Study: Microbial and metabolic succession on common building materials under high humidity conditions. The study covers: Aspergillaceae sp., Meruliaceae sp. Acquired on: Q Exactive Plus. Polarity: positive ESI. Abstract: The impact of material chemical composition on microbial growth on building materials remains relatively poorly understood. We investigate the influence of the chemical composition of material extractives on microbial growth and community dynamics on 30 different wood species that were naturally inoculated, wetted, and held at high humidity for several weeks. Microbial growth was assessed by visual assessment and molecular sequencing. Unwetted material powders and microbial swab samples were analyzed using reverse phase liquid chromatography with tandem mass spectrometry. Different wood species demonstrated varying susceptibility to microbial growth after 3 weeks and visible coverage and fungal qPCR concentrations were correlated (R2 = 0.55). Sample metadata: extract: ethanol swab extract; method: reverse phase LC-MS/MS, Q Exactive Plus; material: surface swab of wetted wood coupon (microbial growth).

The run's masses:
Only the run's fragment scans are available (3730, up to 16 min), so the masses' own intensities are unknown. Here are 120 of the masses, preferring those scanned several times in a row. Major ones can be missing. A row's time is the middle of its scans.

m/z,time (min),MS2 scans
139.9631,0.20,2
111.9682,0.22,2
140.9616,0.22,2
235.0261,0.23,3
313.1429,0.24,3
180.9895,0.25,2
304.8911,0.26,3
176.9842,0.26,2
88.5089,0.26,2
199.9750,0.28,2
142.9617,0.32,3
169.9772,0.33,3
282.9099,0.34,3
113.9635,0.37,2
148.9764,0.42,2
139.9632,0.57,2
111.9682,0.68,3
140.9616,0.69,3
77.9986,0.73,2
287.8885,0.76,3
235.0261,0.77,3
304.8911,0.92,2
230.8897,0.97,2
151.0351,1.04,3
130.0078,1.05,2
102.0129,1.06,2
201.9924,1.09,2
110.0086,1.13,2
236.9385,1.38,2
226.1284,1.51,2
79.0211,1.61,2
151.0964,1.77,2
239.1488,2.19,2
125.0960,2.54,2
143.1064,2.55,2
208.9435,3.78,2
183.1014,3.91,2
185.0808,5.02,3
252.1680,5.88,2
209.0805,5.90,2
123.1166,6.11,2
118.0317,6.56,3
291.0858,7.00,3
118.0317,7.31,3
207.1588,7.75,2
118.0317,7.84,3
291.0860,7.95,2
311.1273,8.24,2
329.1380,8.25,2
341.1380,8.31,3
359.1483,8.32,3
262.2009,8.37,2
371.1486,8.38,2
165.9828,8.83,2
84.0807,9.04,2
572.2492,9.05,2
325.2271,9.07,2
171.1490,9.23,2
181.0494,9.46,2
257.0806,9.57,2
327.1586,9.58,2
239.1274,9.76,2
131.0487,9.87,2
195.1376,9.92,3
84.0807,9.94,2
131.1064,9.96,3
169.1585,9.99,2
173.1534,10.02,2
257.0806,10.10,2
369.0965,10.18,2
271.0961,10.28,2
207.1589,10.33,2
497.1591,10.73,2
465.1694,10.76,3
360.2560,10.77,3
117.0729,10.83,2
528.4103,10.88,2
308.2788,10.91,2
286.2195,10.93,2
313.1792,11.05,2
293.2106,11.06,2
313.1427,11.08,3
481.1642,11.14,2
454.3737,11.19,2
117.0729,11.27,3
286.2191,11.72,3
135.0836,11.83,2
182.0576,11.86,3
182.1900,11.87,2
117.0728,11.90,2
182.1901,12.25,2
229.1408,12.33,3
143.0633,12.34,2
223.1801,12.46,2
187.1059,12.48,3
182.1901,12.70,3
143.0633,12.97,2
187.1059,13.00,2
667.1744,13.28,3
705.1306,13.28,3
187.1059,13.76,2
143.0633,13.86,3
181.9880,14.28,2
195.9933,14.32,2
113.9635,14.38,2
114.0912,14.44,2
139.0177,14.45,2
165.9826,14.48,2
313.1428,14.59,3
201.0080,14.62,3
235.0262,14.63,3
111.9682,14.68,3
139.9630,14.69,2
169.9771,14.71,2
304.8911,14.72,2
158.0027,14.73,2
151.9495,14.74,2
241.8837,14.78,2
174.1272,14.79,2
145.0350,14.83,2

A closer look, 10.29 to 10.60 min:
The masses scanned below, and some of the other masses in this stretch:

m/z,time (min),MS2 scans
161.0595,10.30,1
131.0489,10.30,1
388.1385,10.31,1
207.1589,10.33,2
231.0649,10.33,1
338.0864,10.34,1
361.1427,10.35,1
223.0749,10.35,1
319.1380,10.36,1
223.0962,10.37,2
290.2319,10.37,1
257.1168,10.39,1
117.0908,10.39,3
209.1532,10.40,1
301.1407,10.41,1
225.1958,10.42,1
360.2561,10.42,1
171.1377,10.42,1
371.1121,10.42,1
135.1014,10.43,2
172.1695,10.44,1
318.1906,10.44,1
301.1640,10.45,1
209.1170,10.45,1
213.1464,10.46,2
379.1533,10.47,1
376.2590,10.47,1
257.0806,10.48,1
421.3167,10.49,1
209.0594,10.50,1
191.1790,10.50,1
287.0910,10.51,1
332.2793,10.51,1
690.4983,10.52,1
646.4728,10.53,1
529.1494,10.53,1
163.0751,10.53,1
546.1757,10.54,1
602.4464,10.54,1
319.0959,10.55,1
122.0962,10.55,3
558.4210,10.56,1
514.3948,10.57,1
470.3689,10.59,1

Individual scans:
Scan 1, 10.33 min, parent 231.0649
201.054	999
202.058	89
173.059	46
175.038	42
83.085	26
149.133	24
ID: Best ion formula, uncertain: C13H11O4+. (p = 0.82).
Peak formulas, by exact mass:
  m/z 173.059 C11H9O2+
  m/z 175.038 C10H7O3+
  m/z 201.054 C12H9O3+
Structure candidates for C13H10O4 [M+H]+, most likely first:
  4-methoxy-7H-furo[3,2-g]chromene-7-carbaldehyde, COc1c2c(cc3occc13)OC(C=O)C=C2 0.05
  OCC#Cc1cc2c(cc1C#CCO)OCO2 0.04
  2-(2,3-dihydrofuran-3-yl)-3-hydroxychromen-4-one, O=c1c(O)c(C2C=COC2)oc2ccccc12 0.04
  Cc1cc2oc(CO)cc3cc(=O)cc(o1)c32 (in silico) 0.03
  not listed 0.84

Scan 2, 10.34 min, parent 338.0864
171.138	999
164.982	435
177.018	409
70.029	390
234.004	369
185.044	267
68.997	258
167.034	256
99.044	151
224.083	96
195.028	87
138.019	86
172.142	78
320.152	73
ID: By mass alone: 99.044 C5H7O2+, 70.029 C3H4NO+. No confident formula. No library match.

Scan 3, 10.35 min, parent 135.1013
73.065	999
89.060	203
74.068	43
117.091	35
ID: [M+H]+ of C6H14O3, probably 2-(2-Ethoxyethoxy)ethanol, CCOCCOCCO. (p = 0.80). Likely class: Organooxygen compounds.
Peak formulas, by exact mass:
  m/z 73.065 C4H9O+ from *CCOCC
  m/z 89.060 C4H9O2+
Structure candidates for C6H14O3 [M+H]+, most likely first:
  2-(2-Ethoxyethoxy)ethanol, CCOCCOCCO 0.80
  not listed 0.20

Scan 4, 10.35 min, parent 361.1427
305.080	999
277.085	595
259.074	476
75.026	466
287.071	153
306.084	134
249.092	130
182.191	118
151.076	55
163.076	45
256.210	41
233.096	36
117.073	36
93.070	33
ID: Best ion formula, uncertain: C23H21O4+. (p = 0.61).
Peak formulas, by exact mass:
  m/z 151.076 C9H11O2+
  m/z 249.092 C17H13O2+
  m/z 259.074 C18H11O2+
  m/z 277.085 C18H13O3+
  m/z 287.071 C19H11O3+
  m/z 305.080 C19H13O4+
Structure candidates for C23H20O4 [M+H]+, most likely first:
  Cc1coc2c1c1c(c3oc(=O)cc(-c4ccccc4)c32)CCC(C)(C)O1 0.12
  not listed 0.88

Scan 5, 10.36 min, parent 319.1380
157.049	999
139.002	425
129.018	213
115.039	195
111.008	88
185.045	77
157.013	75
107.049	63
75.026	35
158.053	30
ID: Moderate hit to Acetyltriethyl citrate, CCOC(=O)CC(CC(=O)OCC)(OC(C)=O)C(=O)OCC; C14H22O8 as [M+H]+. The formula is firmer than the structure.
Peak formulas, by exact mass:
  m/z 115.039 C5H7O3+
  m/z 129.018 C5H5O4+
  m/z 157.013 C6H5O5+
  m/z 157.049 C7H9O4+
  m/z 185.045 C8H9O5+

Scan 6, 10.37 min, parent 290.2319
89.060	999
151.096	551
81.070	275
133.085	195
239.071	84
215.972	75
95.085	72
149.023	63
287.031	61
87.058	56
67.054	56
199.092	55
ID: Ranked ion formulas (unconfirmed): C15H32NO4+ 0.60. Under C15H32NO4+: peaks explained: 151.096 C6H15O4+, 95.085 C7H11+, 81.070 C6H9+, 67.054 C5H7+. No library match.

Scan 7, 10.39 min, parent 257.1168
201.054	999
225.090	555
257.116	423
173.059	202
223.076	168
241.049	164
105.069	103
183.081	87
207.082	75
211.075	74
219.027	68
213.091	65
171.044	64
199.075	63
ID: C16H17O3+; most likely C16H16O3 as [M+H]+. No structure assigned. (p = 0.95).
Peak formulas, by exact mass:
  m/z 105.069 C8H9+
  m/z 171.044 C11H7O2+
  m/z 173.059 C11H9O2+
  m/z 183.081 C13H11O+
  m/z 199.075 C13H11O2+
  m/z 201.054 C12H9O3+
  m/z 211.075 C14H11O2+
  m/z 213.091 C14H13O2+
  m/z 225.090 C15H13O2+
  m/z 257.116 C16H17O3+ precursor
Structure candidates for C16H16O3 [M+H]+, most likely first:
  2-methoxy-3-(2-methylbut-3-en-2-yl)naphthalene-1,4-dione, C=CC(C)(C)C1=C(OC)C(=O)c2ccccc2C1=O 0.11
  COC1=C(CC=C(C)C)C(=O)c2ccccc2C1=O 0.09
  not listed 0.80

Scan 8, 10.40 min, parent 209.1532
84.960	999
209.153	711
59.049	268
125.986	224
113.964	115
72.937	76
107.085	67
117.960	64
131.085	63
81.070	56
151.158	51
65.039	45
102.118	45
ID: Ion formula C13H21O2+; adduct and structure open. This scan alone may not settle the call. Some main peaks are unassigned, so the spectrum may be mixed.

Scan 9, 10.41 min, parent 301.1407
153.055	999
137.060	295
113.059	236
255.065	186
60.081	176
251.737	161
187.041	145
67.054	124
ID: Best ion formula, uncertain: C16H22NaO4+. (p = 0.76).
Peak formulas, by exact mass:
  m/z 67.054 C5H7+
  m/z 113.059 C6H9O2+
  m/z 137.060 C8H9O2+
  m/z 153.055 C8H9O3+

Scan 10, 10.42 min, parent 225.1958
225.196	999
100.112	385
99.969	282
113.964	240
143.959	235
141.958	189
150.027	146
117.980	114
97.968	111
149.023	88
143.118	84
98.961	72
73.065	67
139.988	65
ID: [M+H]+ of C13H24N2O; best candidate, uncertain: Dicyclohexylurea, O=C(NC1CCCCC1)NC1CCCCC1.

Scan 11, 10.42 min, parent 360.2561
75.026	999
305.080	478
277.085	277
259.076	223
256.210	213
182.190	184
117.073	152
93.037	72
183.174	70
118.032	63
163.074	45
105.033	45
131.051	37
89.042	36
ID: Best ion formula, uncertain: C19H38NO3S+. This ion alone may not settle the call. (p = 0.62).
Peak formulas, by exact mass:
  m/z 75.026 C3H7S+
  m/z 93.037 C3H9OS+
  m/z 105.033 C7H5O+
  m/z 117.073 C6H13S+
  m/z 118.032 C4H8NOS+
  m/z 163.074 C10H11O2+
  m/z 182.190 C12H24N+
  m/z 183.174 C12H23O+
  m/z 256.210 C15H30NS+

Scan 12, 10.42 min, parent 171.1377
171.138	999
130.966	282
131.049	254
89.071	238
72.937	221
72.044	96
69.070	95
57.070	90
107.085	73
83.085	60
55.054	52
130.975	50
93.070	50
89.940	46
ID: C10H19O2+; most likely C10H18O2 as [M+H]+. No structure assigned.

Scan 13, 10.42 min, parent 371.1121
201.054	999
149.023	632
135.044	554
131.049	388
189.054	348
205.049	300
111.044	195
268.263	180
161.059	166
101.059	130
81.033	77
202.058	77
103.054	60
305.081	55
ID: [M+H]+ of C20H18O7; probably paulownin, OC12COC(c3ccc4c(c3)OCO4)C1COC2c1ccc2c(c1)OCO2 or a near isomer. (p = 0.87).
Peak formulas, by exact mass:
  m/z 81.033 C5H5O+
  m/z 101.059 C5H9O2+
  m/z 103.054 C8H7+
  m/z 111.044 C6H7O2+
  m/z 131.049 C9H7O+
  m/z 135.044 C8H7O2+
  m/z 149.023 C8H5O3+
  m/z 161.059 C10H9O2+
  m/z 189.054 C11H9O3+
  m/z 201.054 C12H9O3+
  m/z 205.049 C11H9O4+
  m/z 305.081 C19H13O4+

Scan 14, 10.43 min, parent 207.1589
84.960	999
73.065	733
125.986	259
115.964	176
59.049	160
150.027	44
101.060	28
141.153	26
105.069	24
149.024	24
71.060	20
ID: Best ion formula, uncertain: C10H23O4+. This spectrum alone may not be enough to confirm it. Some main peaks are unassigned, so the spectrum may be mixed.

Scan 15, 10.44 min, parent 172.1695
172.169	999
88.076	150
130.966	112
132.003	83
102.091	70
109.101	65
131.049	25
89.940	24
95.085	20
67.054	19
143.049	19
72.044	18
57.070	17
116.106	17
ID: C10H22NO+; most likely C10H21NO as [M+H]+. No structure assigned. (p = 0.97).
Peak formulas, by exact mass:
  m/z 57.070 C4H9+
  m/z 67.054 C5H7+
  m/z 72.044 C3H6NO+
  m/z 88.076 C4H10NO+
  m/z 95.085 C7H11+
  m/z 102.091 C5H12NO+
  m/z 109.101 C8H13+
  m/z 116.106 C6H14NO+
  m/z 172.169 C10H22NO+ precursor
Structure candidates for C10H21NO [M+H]+, most likely first:
  Decanamide, CCCCCCCCCC(N)=O 0.23
  not listed 0.77

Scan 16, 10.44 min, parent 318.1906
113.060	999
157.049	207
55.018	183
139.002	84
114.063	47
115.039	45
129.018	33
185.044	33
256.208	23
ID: C15H28NO6+; most likely C15H24O6 as [M+NH4]+. No structure assigned. (p = 0.89).
Peak formulas, by exact mass:
  m/z 55.018 C3H3O+
  m/z 113.060 C6H9O2+
  m/z 115.039 C5H7O3+
  m/z 157.049 C7H9O4+
Structure candidates for C15H24O6 [M+NH4]+, most likely first:
  2-[2-(2-prop-2-enoyloxypropoxy)propoxy]propyl prop-2-enoate, C=CC(=O)OCC(C)OCC(C)OCC(C)OC(=O)C=C 0.23
  C=CC(=O)OCC(C)OCC(C)OC(C)COC(=O)C=C 0.17
  C=CC(=O)OC(C)COCC(C)OCC(C)OC(=O)C=C 0.10
  3-[3-(3-prop-2-enoyloxypropoxy)propoxy]propyl prop-2-enoate, C=CC(=O)OCCCOCCCOCCCOC(=O)C=C 0.04
  not listed 0.46

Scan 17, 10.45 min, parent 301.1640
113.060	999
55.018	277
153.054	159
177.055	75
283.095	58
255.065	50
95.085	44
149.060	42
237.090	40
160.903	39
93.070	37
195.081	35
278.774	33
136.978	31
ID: Elutes with scan 16, and together they fit one molecule, C15H24O6, as [M+NH4]+ there and [M+H]+ here. So this ion is probably C15H25O6+.
Peak formulas, by exact mass:
  m/z 55.018 C3H3O+
  m/z 95.085 C7H11+
  m/z 113.060 C6H9O2+
  m/z 149.060 C9H9O2+
  m/z 153.054 C8H9O3+

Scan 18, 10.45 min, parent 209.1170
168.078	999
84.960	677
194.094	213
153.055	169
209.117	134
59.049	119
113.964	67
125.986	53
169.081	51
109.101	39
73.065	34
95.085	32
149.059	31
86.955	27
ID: C12H17O3+; most likely C12H16O3 as [M+H]+. No structure assigned. (p = 0.99). Likely class: Phenol ethers.
Peak formulas, by exact mass:
  m/z 59.049 C3H7O+
  m/z 153.055 C8H9O3+
  m/z 168.078 C9H12O3+•
  m/z 194.094 C11H14O3+•
  m/z 209.117 C12H17O3+ precursor
Structure candidates for C12H16O3 [M+H]+, most likely first:
  Elemicin, C=CCc1cc(OC)c(OC)c(OC)c1 0.50
  gamma-Asarone, C=CCc1cc(OC)c(OC)cc1OC 0.22
  not listed 0.28

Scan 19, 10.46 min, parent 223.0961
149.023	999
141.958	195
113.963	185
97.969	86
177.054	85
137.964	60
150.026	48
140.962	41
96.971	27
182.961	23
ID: [M+H]+ of C12H14O4; best candidate, uncertain: Diethyl phthalate, CCOC(=O)c1ccccc1C(=O)OCC. (p = 0.63).
Peak formulas, by exact mass:
  m/z 149.023 C8H5O3+
  m/z 177.054 C10H9O3+
Structure candidates for C12H14O4 [M+H]+, most likely first:
  Diethyl phthalate, CCOC(=O)c1ccccc1C(=O)OCC 0.63
  not listed 0.37

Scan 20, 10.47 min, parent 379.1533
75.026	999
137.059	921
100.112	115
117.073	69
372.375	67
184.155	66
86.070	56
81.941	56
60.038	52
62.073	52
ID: By mass alone: 100.112 C6H14N+. Ranked ion formulas (unconfirmed): C15H27N2O7S+ 0.17. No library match.

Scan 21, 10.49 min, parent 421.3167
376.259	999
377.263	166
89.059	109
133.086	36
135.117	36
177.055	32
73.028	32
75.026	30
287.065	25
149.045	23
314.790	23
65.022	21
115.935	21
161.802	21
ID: Mass differences fit C2H7N to 376.259. By mass alone: 89.059 C4H9O2+. Ranked ion formulas (unconfirmed): C23H41N4O3+ 0.26. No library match.

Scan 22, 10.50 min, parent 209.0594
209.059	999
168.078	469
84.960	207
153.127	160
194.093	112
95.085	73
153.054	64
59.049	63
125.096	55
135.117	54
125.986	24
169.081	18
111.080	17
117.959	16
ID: By mass alone: 59.049 C3H7O+. No confident formula. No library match.

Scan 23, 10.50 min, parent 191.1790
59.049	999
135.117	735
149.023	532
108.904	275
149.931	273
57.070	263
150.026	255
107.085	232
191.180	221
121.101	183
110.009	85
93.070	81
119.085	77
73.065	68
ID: Best ion formula, uncertain: C14H23+. This scan alone may not settle the call. Some main peaks are unassigned, so the spectrum may be mixed.

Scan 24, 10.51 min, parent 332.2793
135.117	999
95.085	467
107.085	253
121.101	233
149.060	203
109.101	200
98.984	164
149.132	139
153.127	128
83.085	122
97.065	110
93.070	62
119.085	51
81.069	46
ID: C18H38NO4+; most likely C18H34O4 as [M+NH4]+. No structure assigned. (p = 0.86).
Peak formulas, by exact mass:
  m/z 81.069 C6H9+
  m/z 83.085 C6H11+
  m/z 93.070 C7H9+
  m/z 95.085 C7H11+
  m/z 97.065 C6H9O+
  m/z 107.085 C8H11+
  m/z 109.101 C8H13+
  m/z 119.085 C9H11+
  m/z 121.101 C9H13+
  m/z 135.117 C10H15+
  m/z 149.132 C11H17+
  m/z 153.127 C10H17O+

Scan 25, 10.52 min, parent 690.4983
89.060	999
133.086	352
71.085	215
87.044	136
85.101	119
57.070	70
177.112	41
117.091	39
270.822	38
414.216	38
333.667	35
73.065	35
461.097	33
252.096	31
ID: [M+NH4]+ of C33H68O13; best candidate, uncertain: CCCCCCCCCOCCOCCOCCOCCOCCOCCOCCOCCOCCOCCOCCOCCO. (p = 0.51). Likely class: Organooxygen compounds.
Peak formulas, by exact mass:
  m/z 57.070 C4H9+
  m/z 71.085 C5H11+
  m/z 85.101 C6H13+
  m/z 87.044 C4H7O2+
  m/z 89.060 C4H9O2+
  m/z 133.086 C6H13O3+
  m/z 177.112 C8H17O4+
Structure candidates for C33H68O13 [M+NH4]+, most likely first:
  CCCCCCCCCOCCOCCOCCOCCOCCOCCOCCOCCOCCOCCOCCOCCO 0.51
  not listed 0.49

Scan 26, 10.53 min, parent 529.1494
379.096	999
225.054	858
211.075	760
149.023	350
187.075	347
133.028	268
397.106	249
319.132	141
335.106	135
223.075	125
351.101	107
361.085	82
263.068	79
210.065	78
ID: Mass differences fit C5H8O4 to 397.106. No confident formula. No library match.

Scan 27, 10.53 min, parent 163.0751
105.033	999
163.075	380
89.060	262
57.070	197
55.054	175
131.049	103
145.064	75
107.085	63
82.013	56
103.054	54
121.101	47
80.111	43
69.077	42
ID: Ion formula C10H11O2+; adduct and structure open. (p = 1.00).
Peak formulas, by exact mass:
  m/z 55.054 C4H7+
  m/z 103.054 C8H7+
  m/z 105.033 C7H5O+
  m/z 107.085 C8H11+
  m/z 131.049 C9H7O+
  m/z 145.064 C10H9O+
  m/z 163.075 C10H11O2+ precursor

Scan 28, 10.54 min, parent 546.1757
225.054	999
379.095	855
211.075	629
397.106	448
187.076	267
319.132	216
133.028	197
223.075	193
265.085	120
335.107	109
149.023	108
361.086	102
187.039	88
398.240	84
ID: Ranked ion formulas (unconfirmed): C30H28NO9+ 0.71. Under C30H28NO9+: peaks explained: 397.106 C25H17O5+, 379.095 C25H15O4+, 335.107 C24H15O2+, 319.132 C21H19O3+, 265.085 C17H13O3+, 225.054 C14H9O3+, 223.075 C15H11O2+, 211.075 C14H11O2+, 187.076 C12H11O2+, 187.039 C11H7O3+, 149.023 C8H5O3+, 133.028 C8H5O2+. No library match.

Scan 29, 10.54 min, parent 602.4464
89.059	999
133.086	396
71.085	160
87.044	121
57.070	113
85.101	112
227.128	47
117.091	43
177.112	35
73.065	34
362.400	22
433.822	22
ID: [M+NH4]+ of C29H60O11; best candidate, uncertain: CCCCCCCCCOCCOCCOCCOCCOCCOCCOCCOCCOCCOCCO. (p = 0.59). Likely class: Organooxygen compounds.
Peak formulas, by exact mass:
  m/z 57.070 C4H9+
  m/z 71.085 C5H11+
  m/z 85.101 C6H13+
  m/z 87.044 C4H7O2+
  m/z 89.059 C4H9O2+
  m/z 117.091 C6H13O2+
  m/z 133.086 C6H13O3+
  m/z 227.128 C12H19O4+
Structure candidates for C29H60O11 [M+NH4]+, most likely first:
  CCCCCCCCCOCCOCCOCCOCCOCCOCCOCCOCCOCCOCCO 0.59
  not listed 0.41

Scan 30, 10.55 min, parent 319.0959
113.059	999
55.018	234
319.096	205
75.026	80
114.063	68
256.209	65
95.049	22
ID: By mass alone: 113.059 C6H9O2+, 55.018 C3H3O+. Ranked ion formulas (unconfirmed): C20H15O4+ 0.73; C12H19N2O6S+ 0.26. If right, neutral C20H14O4, [M+H]+. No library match.

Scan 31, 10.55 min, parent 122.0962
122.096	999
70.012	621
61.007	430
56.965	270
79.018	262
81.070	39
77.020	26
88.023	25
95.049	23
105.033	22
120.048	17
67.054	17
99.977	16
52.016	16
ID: Best ion formula, uncertain: C8H12N+. This spectrum alone may not be enough to confirm it.

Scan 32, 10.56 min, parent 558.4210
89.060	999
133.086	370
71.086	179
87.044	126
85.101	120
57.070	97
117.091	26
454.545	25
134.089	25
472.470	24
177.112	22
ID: [M+NH4]+ of C27H56O10; best candidate, uncertain: CCCCCCCCCOCCOCCOCCOCCOCCOCCOCCOCCOCCO. (p = 0.54).
Peak formulas, by exact mass:
  m/z 57.070 C4H9+
  m/z 71.086 C5H11+
  m/z 85.101 C6H13+
  m/z 87.044 C4H7O2+
  m/z 89.060 C4H9O2+
  m/z 133.086 C6H13O3+
Structure candidates for C27H56O10 [M+NH4]+, most likely first:
  CCCCCCCCCOCCOCCOCCOCCOCCOCCOCCOCCOCCO 0.54
  not listed 0.46

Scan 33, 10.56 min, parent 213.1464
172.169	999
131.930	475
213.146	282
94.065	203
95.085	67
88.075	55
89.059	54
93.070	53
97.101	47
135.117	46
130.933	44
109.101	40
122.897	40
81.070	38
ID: Best ion formula, uncertain: C10H22NaO3+. This ion alone may not settle the call. Some main peaks are unassigned, so the spectrum may be mixed.

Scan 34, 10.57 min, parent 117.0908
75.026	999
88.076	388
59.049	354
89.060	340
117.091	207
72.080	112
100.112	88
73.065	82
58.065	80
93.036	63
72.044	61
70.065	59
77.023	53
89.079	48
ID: Ion formula C6H13O2+; adduct and structure open. This ion alone may not settle the call.

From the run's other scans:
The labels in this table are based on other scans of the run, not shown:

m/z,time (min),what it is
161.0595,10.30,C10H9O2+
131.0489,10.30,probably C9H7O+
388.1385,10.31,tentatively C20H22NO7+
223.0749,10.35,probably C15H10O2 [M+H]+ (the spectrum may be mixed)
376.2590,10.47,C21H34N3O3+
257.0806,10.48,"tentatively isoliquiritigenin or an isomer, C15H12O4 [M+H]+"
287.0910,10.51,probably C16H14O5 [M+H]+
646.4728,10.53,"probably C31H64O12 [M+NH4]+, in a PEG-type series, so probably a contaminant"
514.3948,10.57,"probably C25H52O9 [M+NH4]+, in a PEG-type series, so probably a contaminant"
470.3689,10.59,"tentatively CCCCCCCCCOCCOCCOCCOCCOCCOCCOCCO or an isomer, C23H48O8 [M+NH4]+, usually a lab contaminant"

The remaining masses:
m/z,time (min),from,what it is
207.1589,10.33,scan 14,tentatively C10H23O4+ (the spectrum may be mixed)
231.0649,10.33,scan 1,tentatively C13H11O4+
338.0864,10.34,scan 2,unassigned
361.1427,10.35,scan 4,tentatively C23H21O4+
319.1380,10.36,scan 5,"tentatively Acetyltriethyl citrate or an isomer, C14H22O8 [M+H]+, usually a lab contaminant"
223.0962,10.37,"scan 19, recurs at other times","tentatively Diethyl phthalate, C12H14O4 [M+H]+, usually a lab contaminant (perhaps background, or a peak's tail)"
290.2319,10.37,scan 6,unassigned
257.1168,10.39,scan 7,probably C16H16O3 [M+H]+
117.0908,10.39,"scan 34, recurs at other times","probably C6H13O2+ (perhaps background, or a peak's tail)"
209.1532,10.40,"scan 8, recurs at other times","probably C13H21O2+ (the spectrum may be mixed) (perhaps background, or a peak's tail)"
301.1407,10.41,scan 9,tentatively C16H22NaO4+
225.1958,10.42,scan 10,"tentatively Dicyclohexylurea, C13H24N2O [M+H]+, usually a lab contaminant"
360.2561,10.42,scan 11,tentatively C19H38NO3S+
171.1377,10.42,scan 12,probably C10H18O2 [M+H]+
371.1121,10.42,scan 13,"likely paulownin or an isomer, C20H18O7 [M+H]+"
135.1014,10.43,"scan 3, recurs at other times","likely 2-(2-Ethoxyethoxy)ethanol, C6H14O3 [M+H]+, usually a lab contaminant (perhaps background, or a peak's tail)"
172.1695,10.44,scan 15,probably C10H21NO [M+H]+
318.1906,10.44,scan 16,probably C15H24O6 [M+NH4]+
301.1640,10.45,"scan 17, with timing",probably [M+H]+ of the molecule that gives 318.1906 (C15H24O6)
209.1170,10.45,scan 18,probably C12H16O3 [M+H]+
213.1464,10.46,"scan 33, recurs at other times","tentatively C10H22NaO3+ (the spectrum may be mixed) (perhaps background, or a peak's tail)"
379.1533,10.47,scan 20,unassigned
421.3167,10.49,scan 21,unassigned
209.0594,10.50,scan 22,unassigned
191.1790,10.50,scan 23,tentatively C14H23+ (the spectrum may be mixed)
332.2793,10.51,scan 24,probably C18H34O4 [M+NH4]+
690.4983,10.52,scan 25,"tentatively CCCCCCCCCOCCOCCOCCOCCOCCOCCOCCOCCOCCOCCOCCOCCO, C33H68O13 [M+NH4]+, usually a lab contaminant"
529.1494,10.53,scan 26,unassigned
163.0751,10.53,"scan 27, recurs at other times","C10H11O2+ (perhaps background, or a peak's tail)"
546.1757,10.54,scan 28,unassigned
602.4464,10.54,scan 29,"tentatively CCCCCCCCCOCCOCCOCCOCCOCCOCCOCCOCCOCCOCCO, C29H60O11 [M+NH4]+, usually a lab contaminant"
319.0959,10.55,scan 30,unassigned
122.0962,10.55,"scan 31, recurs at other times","tentatively C8H12N+ (perhaps background, or a peak's tail)"
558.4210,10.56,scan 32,"tentatively CCCCCCCCCOCCOCCOCCOCCOCCOCCOCCOCCOCCO, C27H56O10 [M+NH4]+, usually a lab contaminant"

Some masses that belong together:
- At 10.44 min, 2 masses probably come from one molecule, C15H24O6: 318.1906 [M+NH4]+ and 301.1640 [M+H]+.